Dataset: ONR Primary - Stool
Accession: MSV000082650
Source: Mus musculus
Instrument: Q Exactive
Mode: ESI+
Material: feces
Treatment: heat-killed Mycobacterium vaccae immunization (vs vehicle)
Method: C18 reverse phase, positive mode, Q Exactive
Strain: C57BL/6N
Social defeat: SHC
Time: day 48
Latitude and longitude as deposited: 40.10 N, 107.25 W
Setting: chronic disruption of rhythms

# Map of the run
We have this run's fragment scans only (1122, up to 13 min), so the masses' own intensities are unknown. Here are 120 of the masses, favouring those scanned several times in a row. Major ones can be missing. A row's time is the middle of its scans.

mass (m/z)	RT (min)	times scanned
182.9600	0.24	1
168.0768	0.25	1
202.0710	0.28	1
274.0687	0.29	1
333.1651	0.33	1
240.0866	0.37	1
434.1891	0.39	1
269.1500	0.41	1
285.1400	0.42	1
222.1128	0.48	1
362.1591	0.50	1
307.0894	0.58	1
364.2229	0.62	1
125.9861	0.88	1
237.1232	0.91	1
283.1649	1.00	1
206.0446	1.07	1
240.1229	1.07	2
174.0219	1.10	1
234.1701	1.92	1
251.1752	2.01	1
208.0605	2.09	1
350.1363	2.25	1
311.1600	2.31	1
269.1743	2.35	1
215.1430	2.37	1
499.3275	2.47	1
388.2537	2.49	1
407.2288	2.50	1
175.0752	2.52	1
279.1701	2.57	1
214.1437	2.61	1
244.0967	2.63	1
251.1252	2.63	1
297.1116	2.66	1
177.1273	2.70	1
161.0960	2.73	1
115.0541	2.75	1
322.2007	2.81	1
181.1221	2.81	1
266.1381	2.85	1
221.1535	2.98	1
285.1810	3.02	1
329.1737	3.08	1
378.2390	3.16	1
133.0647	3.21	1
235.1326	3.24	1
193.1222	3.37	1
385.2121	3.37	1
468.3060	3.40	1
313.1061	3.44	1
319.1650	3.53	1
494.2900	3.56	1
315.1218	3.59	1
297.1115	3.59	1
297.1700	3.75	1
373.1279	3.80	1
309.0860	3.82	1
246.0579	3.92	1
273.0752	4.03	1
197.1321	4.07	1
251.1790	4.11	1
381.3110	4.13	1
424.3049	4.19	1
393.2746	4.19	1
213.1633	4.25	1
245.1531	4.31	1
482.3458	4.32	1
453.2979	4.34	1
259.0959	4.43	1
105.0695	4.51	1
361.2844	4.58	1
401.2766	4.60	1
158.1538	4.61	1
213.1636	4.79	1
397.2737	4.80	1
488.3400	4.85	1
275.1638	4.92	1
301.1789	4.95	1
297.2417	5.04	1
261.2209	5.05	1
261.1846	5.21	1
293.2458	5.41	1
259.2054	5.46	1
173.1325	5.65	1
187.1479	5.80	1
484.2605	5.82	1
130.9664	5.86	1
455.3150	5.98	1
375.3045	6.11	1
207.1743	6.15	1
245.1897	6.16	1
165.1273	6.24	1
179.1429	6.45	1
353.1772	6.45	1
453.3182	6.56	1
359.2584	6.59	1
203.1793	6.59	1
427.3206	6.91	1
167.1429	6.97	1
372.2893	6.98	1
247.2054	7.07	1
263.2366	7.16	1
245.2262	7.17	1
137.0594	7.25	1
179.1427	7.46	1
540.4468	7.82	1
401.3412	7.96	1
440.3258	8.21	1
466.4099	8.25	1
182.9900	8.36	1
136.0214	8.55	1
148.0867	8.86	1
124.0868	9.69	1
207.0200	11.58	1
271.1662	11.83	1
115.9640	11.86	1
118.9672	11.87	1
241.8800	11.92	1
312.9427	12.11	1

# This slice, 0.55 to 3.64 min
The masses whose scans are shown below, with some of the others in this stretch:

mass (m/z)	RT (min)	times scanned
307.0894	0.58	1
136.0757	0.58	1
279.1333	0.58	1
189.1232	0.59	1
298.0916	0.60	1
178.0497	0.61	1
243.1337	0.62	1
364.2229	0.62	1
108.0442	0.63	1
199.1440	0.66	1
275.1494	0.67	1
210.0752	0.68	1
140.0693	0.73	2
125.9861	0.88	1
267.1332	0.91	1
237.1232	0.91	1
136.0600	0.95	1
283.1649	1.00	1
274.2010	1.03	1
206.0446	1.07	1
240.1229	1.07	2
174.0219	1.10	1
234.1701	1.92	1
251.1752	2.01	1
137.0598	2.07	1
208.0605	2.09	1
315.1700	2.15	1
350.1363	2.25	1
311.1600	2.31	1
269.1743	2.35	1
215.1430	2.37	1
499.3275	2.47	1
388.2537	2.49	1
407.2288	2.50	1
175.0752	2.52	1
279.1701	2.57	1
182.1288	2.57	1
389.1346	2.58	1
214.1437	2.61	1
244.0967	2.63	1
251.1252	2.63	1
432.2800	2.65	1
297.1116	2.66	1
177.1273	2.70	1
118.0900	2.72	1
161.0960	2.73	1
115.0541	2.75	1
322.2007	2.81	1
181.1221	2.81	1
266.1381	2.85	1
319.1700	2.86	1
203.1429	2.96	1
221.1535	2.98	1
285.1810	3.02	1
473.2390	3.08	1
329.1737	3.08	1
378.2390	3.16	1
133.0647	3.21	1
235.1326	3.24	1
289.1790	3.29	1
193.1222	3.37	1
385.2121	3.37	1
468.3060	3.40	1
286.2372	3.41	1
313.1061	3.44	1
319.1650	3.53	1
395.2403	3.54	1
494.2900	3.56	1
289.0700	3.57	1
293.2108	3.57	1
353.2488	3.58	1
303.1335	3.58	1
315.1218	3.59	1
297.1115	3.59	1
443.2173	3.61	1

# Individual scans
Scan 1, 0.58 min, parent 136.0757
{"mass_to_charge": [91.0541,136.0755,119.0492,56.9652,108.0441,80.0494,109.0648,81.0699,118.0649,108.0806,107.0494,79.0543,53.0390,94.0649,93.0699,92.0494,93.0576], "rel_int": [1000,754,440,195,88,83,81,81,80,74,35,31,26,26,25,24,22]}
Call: Ion formula C8H10NO+; adduct and structure open. Class: Phenols.
Annotated peaks: 80.0494 C5H6N+; 81.0699 C6H9+; 91.0541 C7H7+; 108.0441 C6H6NO+; 108.0806 C7H10N+; 109.0648 C7H9O+; 118.0649 C8H8N+; 119.0492 C8H7O+; 136.0755 C8H10NO+ precursor

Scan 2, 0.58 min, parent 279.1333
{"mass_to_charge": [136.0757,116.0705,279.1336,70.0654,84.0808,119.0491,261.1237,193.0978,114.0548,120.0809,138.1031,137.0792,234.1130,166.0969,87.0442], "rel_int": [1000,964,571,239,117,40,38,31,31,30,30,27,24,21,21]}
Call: C14H18N2O4, seen as [M+H]+. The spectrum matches tyrosyl-proline, C(N)(Cc1ccc(O)cc1)C(=O)N1CCCC1C(=O)O (MSI level 2). Class: Organic acids and derivatives > Carboxylic acids and derivatives.
Annotated peaks: 70.0654 C4H8N+ pyrrolinium (proline/pyrrolidine immonium); 84.0808 C5H10N+; 114.0548 C5H8NO2+ (*N1CCCC1C(=O)O); 116.0705 C5H10NO2+ (*N1CCCC1C(=O)O); 119.0491 C8H7O+; 120.0809 C8H10N+ phenylalanine immonium; 136.0757 C8H10NO+ tyrosine immonium; 234.1130 C13H16NO3+; 261.1237 C14H17N2O3+; 279.1336 C14H19N2O4+ precursor

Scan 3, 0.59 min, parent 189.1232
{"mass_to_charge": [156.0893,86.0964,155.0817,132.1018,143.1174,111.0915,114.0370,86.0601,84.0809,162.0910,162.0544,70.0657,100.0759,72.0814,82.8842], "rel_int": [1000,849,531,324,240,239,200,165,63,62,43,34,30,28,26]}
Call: Likely formula C8H16N2O3 ([M+H]+, ion C8H17N2O3+). Class: Carboxylic acids and derivatives.
Annotated peaks: 84.0809 C5H10N+; 86.0601 C4H8NO+; 86.0964 C5H12N+; 111.0915 C6H11N2+; 132.1018 C6H14NO2+; 143.1174 C7H15N2O+; 155.0817 C7H11N2O2+

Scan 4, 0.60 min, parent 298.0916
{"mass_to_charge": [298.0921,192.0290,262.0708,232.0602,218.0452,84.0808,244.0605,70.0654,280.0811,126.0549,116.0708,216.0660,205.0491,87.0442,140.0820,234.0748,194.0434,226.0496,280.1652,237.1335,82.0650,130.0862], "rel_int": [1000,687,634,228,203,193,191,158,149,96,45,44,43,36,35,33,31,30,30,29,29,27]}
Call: Likely formula C13H15NO7 ([M+H]+, ion C13H16NO7+).
Annotated peaks: 70.0654 C4H8N+; 82.0650 C5H8N+; 84.0808 C5H10N+; 87.0442 C4H7O2+; 116.0708 C5H10NO2+; 126.0549 C6H8NO2+; 192.0290 C9H6NO4+; 205.0491 C11H9O4+; 216.0660 C12H10NO3+; 218.0452 C11H8NO4+; 226.0496 C13H8NO3+; 232.0602 C12H10NO4+; 244.0605 C13H10NO4+; 262.0708 C13H12NO5+; 280.0811 C13H14NO6+; 298.0921 C13H16NO7+ precursor

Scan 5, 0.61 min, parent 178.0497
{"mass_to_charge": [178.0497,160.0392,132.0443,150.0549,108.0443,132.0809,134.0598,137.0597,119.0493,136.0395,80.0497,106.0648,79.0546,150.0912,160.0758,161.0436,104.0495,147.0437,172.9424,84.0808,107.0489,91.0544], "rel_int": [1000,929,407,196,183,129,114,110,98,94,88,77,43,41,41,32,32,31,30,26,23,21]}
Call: Ion formula C9H8NO3+; adduct and structure open.
Annotated peaks: 79.0546 C6H7+; 80.0497 C5H6N+; 106.0648 C7H8N+; 108.0443 C6H6NO+; 119.0493 C8H7O+; 132.0443 C8H6NO+; 134.0598 C8H8NO+; 136.0395 C7H6NO2+; 150.0549 C8H8NO2+; 160.0392 C9H6NO2+; 178.0497 C9H8NO3+ precursor

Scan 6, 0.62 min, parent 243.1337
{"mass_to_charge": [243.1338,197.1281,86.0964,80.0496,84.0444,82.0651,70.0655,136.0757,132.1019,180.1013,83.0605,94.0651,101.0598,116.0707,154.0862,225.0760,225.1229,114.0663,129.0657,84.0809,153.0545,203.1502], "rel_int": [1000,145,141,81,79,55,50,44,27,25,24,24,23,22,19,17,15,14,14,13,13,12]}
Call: Ion formula C11H19N2O4+; adduct and structure open. Class: Carboxylic acids and derivatives.
Annotated peaks: 70.0655 C4H8N+; 80.0496 C5H6N+; 82.0651 C5H8N+; 83.0605 C4H7N2+; 84.0444 C4H6NO+; 84.0809 C5H10N+; 86.0964 C5H12N+; 94.0651 C6H8N+; 101.0598 C5H9O2+; 116.0707 C5H10NO2+; 129.0657 C5H9N2O2+; 132.1019 C6H14NO2+; 136.0757 C8H10NO+; 153.0545 C8H9O3+; 154.0862 C8H12NO2+; 180.1013 C10H14NO2+; 197.1281 C10H17N2O2+; 225.1229 C11H17N2O3+; 243.1338 C11H19N2O4+ precursor

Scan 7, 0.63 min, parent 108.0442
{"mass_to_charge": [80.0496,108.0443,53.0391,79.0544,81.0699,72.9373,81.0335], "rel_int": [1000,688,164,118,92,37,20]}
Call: Ion formula C6H6NO+; adduct and structure open.
Annotated peaks: 53.0391 C4H5+; 80.0496 C5H6N+; 108.0443 C6H6NO+ precursor

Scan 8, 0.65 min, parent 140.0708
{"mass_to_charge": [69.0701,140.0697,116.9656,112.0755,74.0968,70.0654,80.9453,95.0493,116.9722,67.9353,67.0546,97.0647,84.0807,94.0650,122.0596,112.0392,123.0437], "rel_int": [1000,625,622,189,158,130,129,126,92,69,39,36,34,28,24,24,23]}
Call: Ion formula C7H10NO2+; adduct and structure open.
Annotated peaks: 69.0701 C5H9+; 70.0654 C4H8N+; 95.0493 C6H7O+; 112.0755 C6H10NO+; 140.0697 C7H10NO2+ precursor

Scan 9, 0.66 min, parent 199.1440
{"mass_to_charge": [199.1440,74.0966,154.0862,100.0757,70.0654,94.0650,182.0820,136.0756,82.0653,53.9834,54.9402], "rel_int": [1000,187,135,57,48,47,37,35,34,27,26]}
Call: Ion formula C10H19N2O2+; adduct and structure open.
Annotated peaks: 70.0654 C4H8N+; 74.0966 C4H12N+; 82.0653 C5H8N+; 94.0650 C6H8N+; 100.0757 C5H10NO+; 136.0756 C8H10NO+; 154.0862 C8H12NO2+; 199.1440 C10H19N2O2+ precursor

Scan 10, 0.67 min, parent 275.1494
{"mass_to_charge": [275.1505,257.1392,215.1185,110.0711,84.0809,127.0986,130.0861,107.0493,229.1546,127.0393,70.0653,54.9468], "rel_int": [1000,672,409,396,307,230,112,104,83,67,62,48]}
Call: Ion formula C14H19N4O2+; adduct and structure open.
Annotated peaks: 70.0653 C4H8N+; 84.0809 C5H10N+; 107.0493 C7H7O+; 110.0711 C5H8N3+; 127.0986 C5H11N4+; 130.0861 C6H12NO2+; 215.1185 C13H15N2O+; 257.1392 C14H17N4O+; 275.1505 C14H19N4O2+ precursor

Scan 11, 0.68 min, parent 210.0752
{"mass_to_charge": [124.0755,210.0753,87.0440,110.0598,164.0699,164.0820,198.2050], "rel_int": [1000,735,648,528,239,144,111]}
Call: Losses from the precursor: CH2O2 to 164.0699, C3H2O3 to 124.0755. Ranked ion formulas (unconfirmed): C10H12NO4+, score 0.67. If right, neutral C10H11NO4, [M+H]+. If C10H12NO4+: assigned ions: 164.0699 C9H10NO2+, 124.0755 C7H10NO+, 110.0598 C6H8NO+, 87.0440 C4H7O2+. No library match.

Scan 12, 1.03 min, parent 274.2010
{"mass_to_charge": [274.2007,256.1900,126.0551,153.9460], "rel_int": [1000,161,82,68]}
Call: Ion formula C14H28NO4+; adduct and structure open.
Annotated peaks: 126.0551 C6H8NO2+; 256.1900 C14H26NO3+; 274.2007 C14H28NO4+ precursor

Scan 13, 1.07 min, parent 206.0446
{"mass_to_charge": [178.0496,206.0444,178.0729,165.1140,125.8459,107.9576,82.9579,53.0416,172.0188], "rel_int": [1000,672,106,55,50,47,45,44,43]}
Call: Likely formula C10H7NO4 ([M+H]+, ion C10H8NO4+).
Ranked candidates for C10H7NO4 [M+H]+: xanthurenic acid, O=C(O)c1cc(O)c2cccc(O)c2n1 49%; 8,9-dihydro-7H-furo[3,4-g]indolizine-1,3,5-trione, O=C1OC(=O)c2c1cc(=O)n1c2CCC1 5%; none of these 46%
Annotated peaks: 178.0496 C9H8NO3+; 206.0444 C10H8NO4+ precursor

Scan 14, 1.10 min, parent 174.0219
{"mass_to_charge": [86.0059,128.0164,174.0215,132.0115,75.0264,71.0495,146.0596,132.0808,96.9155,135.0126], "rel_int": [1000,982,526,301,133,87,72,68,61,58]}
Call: Likely formula C6H7NO3S ([M+H]+, ion C6H8NO3S+).
Ranked candidates for C6H7NO3S [M+H]+: CC(=O)C1=NC(C(=O)O)CS1 (in silico) 21%; 7-oxo-4-thia-1-azabicyclo[3.2.0]heptane-2-carboxylic acid, O=C(O)C1CSC2CC(=O)N21 7%; none of these 72%
Annotated peaks: 71.0495 C4H7O+; 75.0264 C3H7S+; 86.0059 C3H4NS+; 128.0164 C5H6NOS+; 132.0115 C4H6NO2S+; 174.0215 C6H8NO3S+ precursor

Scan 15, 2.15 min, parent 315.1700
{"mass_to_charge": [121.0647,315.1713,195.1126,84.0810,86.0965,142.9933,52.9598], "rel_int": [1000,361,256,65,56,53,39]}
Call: Ion formula C18H23N2O3+; adduct and structure open.
Annotated peaks: 84.0810 C5H10N+; 86.0965 C5H12N+; 121.0647 C8H9O+; 195.1126 C10H15N2O2+; 315.1713 C18H23N2O3+ precursor

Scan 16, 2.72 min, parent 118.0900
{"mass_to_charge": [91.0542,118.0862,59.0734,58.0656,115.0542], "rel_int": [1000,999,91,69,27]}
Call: No confident formula. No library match.

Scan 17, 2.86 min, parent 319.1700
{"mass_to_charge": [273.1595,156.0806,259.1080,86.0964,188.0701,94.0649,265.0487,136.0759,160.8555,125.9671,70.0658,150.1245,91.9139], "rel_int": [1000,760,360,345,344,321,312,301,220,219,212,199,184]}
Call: By mass alone: 156.0806 C11H10N+, 94.0649 C6H8N+, 86.0964 C5H12N+, 70.0658 C4H8N+. No confident formula. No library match.

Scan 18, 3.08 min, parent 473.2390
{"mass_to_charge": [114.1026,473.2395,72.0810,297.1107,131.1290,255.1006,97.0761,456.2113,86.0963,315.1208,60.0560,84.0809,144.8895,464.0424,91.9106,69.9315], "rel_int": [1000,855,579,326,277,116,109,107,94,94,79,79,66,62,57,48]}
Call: Likely formula C24H32N4O6 ([M+H]+, ion C24H33N4O6+).
Annotated peaks: 72.0810 C4H10N+; 84.0809 C5H10N+; 86.0963 C5H12N+; 97.0761 C5H9N2+; 114.1026 C5H12N3+; 131.1290 C5H15N4+; 255.1006 C16H15O3+; 297.1107 C16H15N3O3+•; 456.2113 C24H30N3O6+; 473.2395 C24H33N4O6+ precursor

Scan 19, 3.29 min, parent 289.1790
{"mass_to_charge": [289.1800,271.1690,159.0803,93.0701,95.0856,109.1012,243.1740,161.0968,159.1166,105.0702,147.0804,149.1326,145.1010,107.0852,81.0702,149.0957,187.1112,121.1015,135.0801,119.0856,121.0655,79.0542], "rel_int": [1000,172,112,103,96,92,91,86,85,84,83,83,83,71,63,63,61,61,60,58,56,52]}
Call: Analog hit: FA 18:4;O | [M+H-H2O]+ | delta +13.9793 | +O -H2. That gives C18H25O3+. Treat the relationship as a lead only.
Annotated peaks: 79.0542 C6H7+; 81.0702 C6H9+; 93.0701 C7H9+; 95.0856 C7H11+; 105.0702 C8H9+; 107.0852 C8H11+; 109.1012 C8H13+; 119.0856 C9H11+; 121.0655 C8H9O+; 121.1015 C9H13+; 135.0801 C9H11O+; 145.1010 C11H13+; 147.0804 C10H11O+; 149.0957 C10H13O+; 159.0803 C11H11O+; 159.1166 C12H15+; 161.0968 C11H13O+; 187.1112 C13H15O+; 243.1740 C17H23O+; 271.1690 C18H23O2+; 289.1800 C18H25O3+ precursor

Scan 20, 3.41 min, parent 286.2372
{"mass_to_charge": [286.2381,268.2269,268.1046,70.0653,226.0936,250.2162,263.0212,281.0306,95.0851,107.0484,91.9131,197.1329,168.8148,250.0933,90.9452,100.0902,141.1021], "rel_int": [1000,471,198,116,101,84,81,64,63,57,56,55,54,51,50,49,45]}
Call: Likely formula C16H31NO3 ([M+H]+, ion C16H32NO3+).
Ranked candidates for C16H31NO3 [M+H]+: CC1NC(CCCCCCCCCC(=O)O)CCC1O (in silico) 16%; 10-hydroxy-11-piperidin-1-ylundecanoic acid, O=C(O)CCCCCCCCC(O)CN1CCCCC1 7%; none of these 77%
Annotated peaks: 70.0653 C4H8N+; 95.0851 C7H11+; 107.0484 C7H7O+; 250.2162 C16H28NO+; 268.2269 C16H30NO2+; 286.2381 C16H32NO3+ precursor

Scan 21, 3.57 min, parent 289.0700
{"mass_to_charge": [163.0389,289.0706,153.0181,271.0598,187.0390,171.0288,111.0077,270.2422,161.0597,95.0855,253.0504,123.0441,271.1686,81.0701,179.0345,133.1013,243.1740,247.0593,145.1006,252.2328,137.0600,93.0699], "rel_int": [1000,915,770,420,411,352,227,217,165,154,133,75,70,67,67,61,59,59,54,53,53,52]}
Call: [M+H]+ of C15H12O6; a weak lead is 2',3,4,4',6'-pentahydroxychalcone, O=C(C=Cc1ccc(O)c(O)c1)c1c(O)cc(O)cc1O or something close to it.
Ranked candidates for C15H12O6 [M+H]+: 2',3,4,4',6'-pentahydroxychalcone, O=C(C=Cc1ccc(O)c(O)c1)c1c(O)cc(O)cc1O 17%; Eriodictyol, O=C1CC(c2ccc(O)c(O)c2)Oc2cc(O)cc(O)c21 7%; O=C(C=Cc1ccc(O)cc1O)c1c(O)cc(O)cc1O 3%; none of these 73%
Annotated peaks: 93.0699 C7H9+; 111.0077 C5H3O3+; 123.0441 C7H7O2+; 137.0600 C8H9O2+; 153.0181 C7H5O4+; 161.0597 C10H9O2+; 163.0389 C9H7O3+; 171.0288 C7H7O5+; 179.0345 C9H7O4+; 187.0390 C11H7O3+; 247.0593 C13H11O5+; 253.0504 C15H9O4+; 271.0598 C15H11O5+; 289.0706 C15H13O6+ precursor

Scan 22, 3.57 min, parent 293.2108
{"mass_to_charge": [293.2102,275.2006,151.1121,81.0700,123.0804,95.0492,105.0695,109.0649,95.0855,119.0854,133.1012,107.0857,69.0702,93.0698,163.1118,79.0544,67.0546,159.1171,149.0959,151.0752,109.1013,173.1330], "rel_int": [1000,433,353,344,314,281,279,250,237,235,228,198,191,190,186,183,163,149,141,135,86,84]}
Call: Ion formula C18H29O3+; adduct and structure open.
Annotated peaks: 67.0546 C5H7+; 69.0702 C5H9+; 79.0544 C6H7+; 81.0700 C6H9+; 93.0698 C7H9+; 95.0492 C6H7O+; 95.0855 C7H11+; 105.0695 C8H9+; 107.0857 C8H11+; 109.0649 C7H9O+; 109.1013 C8H13+; 119.0854 C9H11+; 123.0804 C8H11O+; 133.1012 C10H13+; 149.0959 C10H13O+; 151.0752 C9H11O2+; 151.1121 C10H15O+; 159.1171 C12H15+; 163.1118 C11H15O+; 173.1330 C13H17+; 275.2006 C18H27O2+; 293.2102 C18H29O3+ precursor

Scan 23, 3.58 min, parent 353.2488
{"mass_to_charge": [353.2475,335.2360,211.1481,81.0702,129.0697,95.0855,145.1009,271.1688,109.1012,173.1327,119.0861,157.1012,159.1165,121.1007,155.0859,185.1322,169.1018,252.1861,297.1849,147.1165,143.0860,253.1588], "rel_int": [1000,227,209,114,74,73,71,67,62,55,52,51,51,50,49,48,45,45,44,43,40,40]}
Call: Ion formula C24H33O2+; adduct and structure open.
Ranked candidates for C24H36O4 [M+H-2H2O]+: CC(CCC(=O)O)C1CCC2=C3CCC4CC(O)CCC4(C)C3=CC(O)C21C (in silico) 6%; CC(C=CC(=O)O)C1CCC2C3C(=O)CC4CC(O)CCC4(C)C3CCC12C 4%; none of these 90%
Annotated peaks: 81.0702 C6H9+; 95.0855 C7H11+; 109.1012 C8H13+; 119.0861 C9H11+; 121.1007 C9H13+; 129.0697 C10H9+; 143.0860 C11H11+; 145.1009 C11H13+; 147.1165 C11H15+; 155.0859 C12H11+; 157.1012 C12H13+; 159.1165 C12H15+; 169.1018 C13H13+; 173.1327 C13H17+; 185.1322 C14H17+; 211.1481 C16H19+; 253.1588 C18H21O+; 271.1688 C18H23O2+; 297.1849 C20H25O2+; 335.2360 C24H31O+; 353.2475 C24H33O2+ precursor

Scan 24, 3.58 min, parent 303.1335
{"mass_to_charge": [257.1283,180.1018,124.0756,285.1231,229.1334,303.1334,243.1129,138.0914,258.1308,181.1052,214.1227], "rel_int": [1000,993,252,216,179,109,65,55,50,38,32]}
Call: Likely formula C16H18N2O4 ([M+H]+, ion C16H19N2O4+).
Ranked candidates for C16H18N2O4 [M+H]+: C=CC1=C(C)C(=CC2=C(C)C(CCC(=O)O)C(=O)N2)NC1=O 17%; none of these 83%
Annotated peaks: 124.0756 C7H10NO+; 138.0914 C8H12NO+; 180.1018 C10H14NO2+; 229.1334 C14H17N2O+; 243.1129 C14H15N2O2+; 257.1283 C15H17N2O2+; 285.1231 C16H17N2O3+; 303.1334 C16H19N2O4+ precursor

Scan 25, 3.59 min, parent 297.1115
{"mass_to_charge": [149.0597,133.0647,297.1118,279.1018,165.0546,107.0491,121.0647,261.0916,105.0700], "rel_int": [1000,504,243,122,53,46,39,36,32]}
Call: Ion formula C18H17O4+; adduct and structure open.
Annotated peaks: 107.0491 C7H7O+; 133.0647 C9H9O+; 149.0597 C9H9O2+; 165.0546 C9H9O3+; 279.1018 C18H15O3+; 297.1118 C18H17O4+ precursor

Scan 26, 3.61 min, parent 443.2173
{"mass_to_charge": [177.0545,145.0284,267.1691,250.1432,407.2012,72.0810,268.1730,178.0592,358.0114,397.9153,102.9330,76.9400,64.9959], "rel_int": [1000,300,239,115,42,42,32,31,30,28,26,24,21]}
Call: Ion formula C24H31N2O6+; adduct and structure open. Class: Cinnamic acids and derivatives.
Annotated peaks: 72.0810 C4H10N+; 145.0284 C9H5O2+; 177.0545 C10H9O3+; 250.1432 C14H20NO3+

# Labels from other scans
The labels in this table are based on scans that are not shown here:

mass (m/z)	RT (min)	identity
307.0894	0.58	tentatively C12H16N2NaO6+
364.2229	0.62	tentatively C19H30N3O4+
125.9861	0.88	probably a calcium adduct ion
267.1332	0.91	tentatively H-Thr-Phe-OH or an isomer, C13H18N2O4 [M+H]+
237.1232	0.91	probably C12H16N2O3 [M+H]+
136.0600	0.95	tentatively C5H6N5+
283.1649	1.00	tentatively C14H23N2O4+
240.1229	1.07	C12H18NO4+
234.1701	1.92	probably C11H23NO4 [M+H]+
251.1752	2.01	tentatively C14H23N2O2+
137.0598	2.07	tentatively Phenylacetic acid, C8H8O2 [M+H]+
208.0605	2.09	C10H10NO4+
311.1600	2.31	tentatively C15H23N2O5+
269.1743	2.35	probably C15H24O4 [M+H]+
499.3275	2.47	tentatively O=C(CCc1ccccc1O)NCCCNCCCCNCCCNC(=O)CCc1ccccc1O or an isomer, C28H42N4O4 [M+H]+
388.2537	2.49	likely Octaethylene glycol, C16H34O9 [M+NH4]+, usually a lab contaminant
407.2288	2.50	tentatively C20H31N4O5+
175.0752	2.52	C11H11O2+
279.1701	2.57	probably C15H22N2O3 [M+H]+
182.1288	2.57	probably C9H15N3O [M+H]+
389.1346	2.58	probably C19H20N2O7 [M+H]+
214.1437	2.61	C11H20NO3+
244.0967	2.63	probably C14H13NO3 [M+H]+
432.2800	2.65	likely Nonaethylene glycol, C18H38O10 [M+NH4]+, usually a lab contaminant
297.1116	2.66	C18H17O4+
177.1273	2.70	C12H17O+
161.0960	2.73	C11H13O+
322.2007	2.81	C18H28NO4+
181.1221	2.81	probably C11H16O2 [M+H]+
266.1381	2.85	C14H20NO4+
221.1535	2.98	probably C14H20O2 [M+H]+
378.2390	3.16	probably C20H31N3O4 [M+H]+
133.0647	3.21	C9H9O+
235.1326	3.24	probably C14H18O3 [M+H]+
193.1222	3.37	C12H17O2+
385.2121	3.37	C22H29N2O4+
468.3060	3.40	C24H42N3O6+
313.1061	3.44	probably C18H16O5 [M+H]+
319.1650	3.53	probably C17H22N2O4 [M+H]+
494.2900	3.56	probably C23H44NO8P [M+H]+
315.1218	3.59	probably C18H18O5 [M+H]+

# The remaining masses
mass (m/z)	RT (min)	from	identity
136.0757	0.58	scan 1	C8H10NO+
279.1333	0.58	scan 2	putatively tyrosyl-proline, C14H18N2O4 [M+H]+
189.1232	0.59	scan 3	probably C8H16N2O3 [M+H]+
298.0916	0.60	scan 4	probably C13H15NO7 [M+H]+
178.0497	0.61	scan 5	C9H8NO3+
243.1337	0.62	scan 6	C11H19N2O4+
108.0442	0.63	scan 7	C6H6NO+
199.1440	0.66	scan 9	C10H19N2O2+
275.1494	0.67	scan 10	C14H19N4O2+
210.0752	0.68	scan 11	unassigned
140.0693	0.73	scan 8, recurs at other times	C7H10NO2+ (perhaps background, or a peak's tail)
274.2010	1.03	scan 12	C14H28NO4+
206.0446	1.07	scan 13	probably C10H7NO4 [M+H]+
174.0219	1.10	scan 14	probably C6H7NO3S [M+H]+
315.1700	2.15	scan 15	C18H23N2O3+
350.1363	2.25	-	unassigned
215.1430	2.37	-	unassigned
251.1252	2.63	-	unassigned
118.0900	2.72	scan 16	unassigned
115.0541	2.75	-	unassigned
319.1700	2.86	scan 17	unassigned
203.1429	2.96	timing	probably [M+H-H2O]+ of the molecule that gives 221.1535 (C14H20O2)
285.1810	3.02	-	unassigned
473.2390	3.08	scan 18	probably C24H32N4O6 [M+H]+
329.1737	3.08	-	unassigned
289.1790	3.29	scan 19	C18H25O3+
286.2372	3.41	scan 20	probably C16H31NO3 [M+H]+
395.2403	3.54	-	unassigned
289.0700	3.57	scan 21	tentatively 2',3,4,4',6'-pentahydroxychalcone or an isomer, C15H12O6 [M+H]+
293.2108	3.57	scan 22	C18H29O3+
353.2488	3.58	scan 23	C24H33O2+
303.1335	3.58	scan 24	probably C16H18N2O4 [M+H]+
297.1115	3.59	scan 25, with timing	probably [M+H-H2O]+ of the molecule that gives 315.1218 (C18H18O5)
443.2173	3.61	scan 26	C24H31N2O6+

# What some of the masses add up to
- At 2.98 min, 2 masses probably come from one molecule, C14H20O2: 221.1535 [M+H]+ and 203.1429 [M+H-H2O]+.
- At 3.59 min, 2 masses probably come from one molecule, C18H18O5: 315.1218 [M+H]+ and 297.1115 [M+H-H2O]+.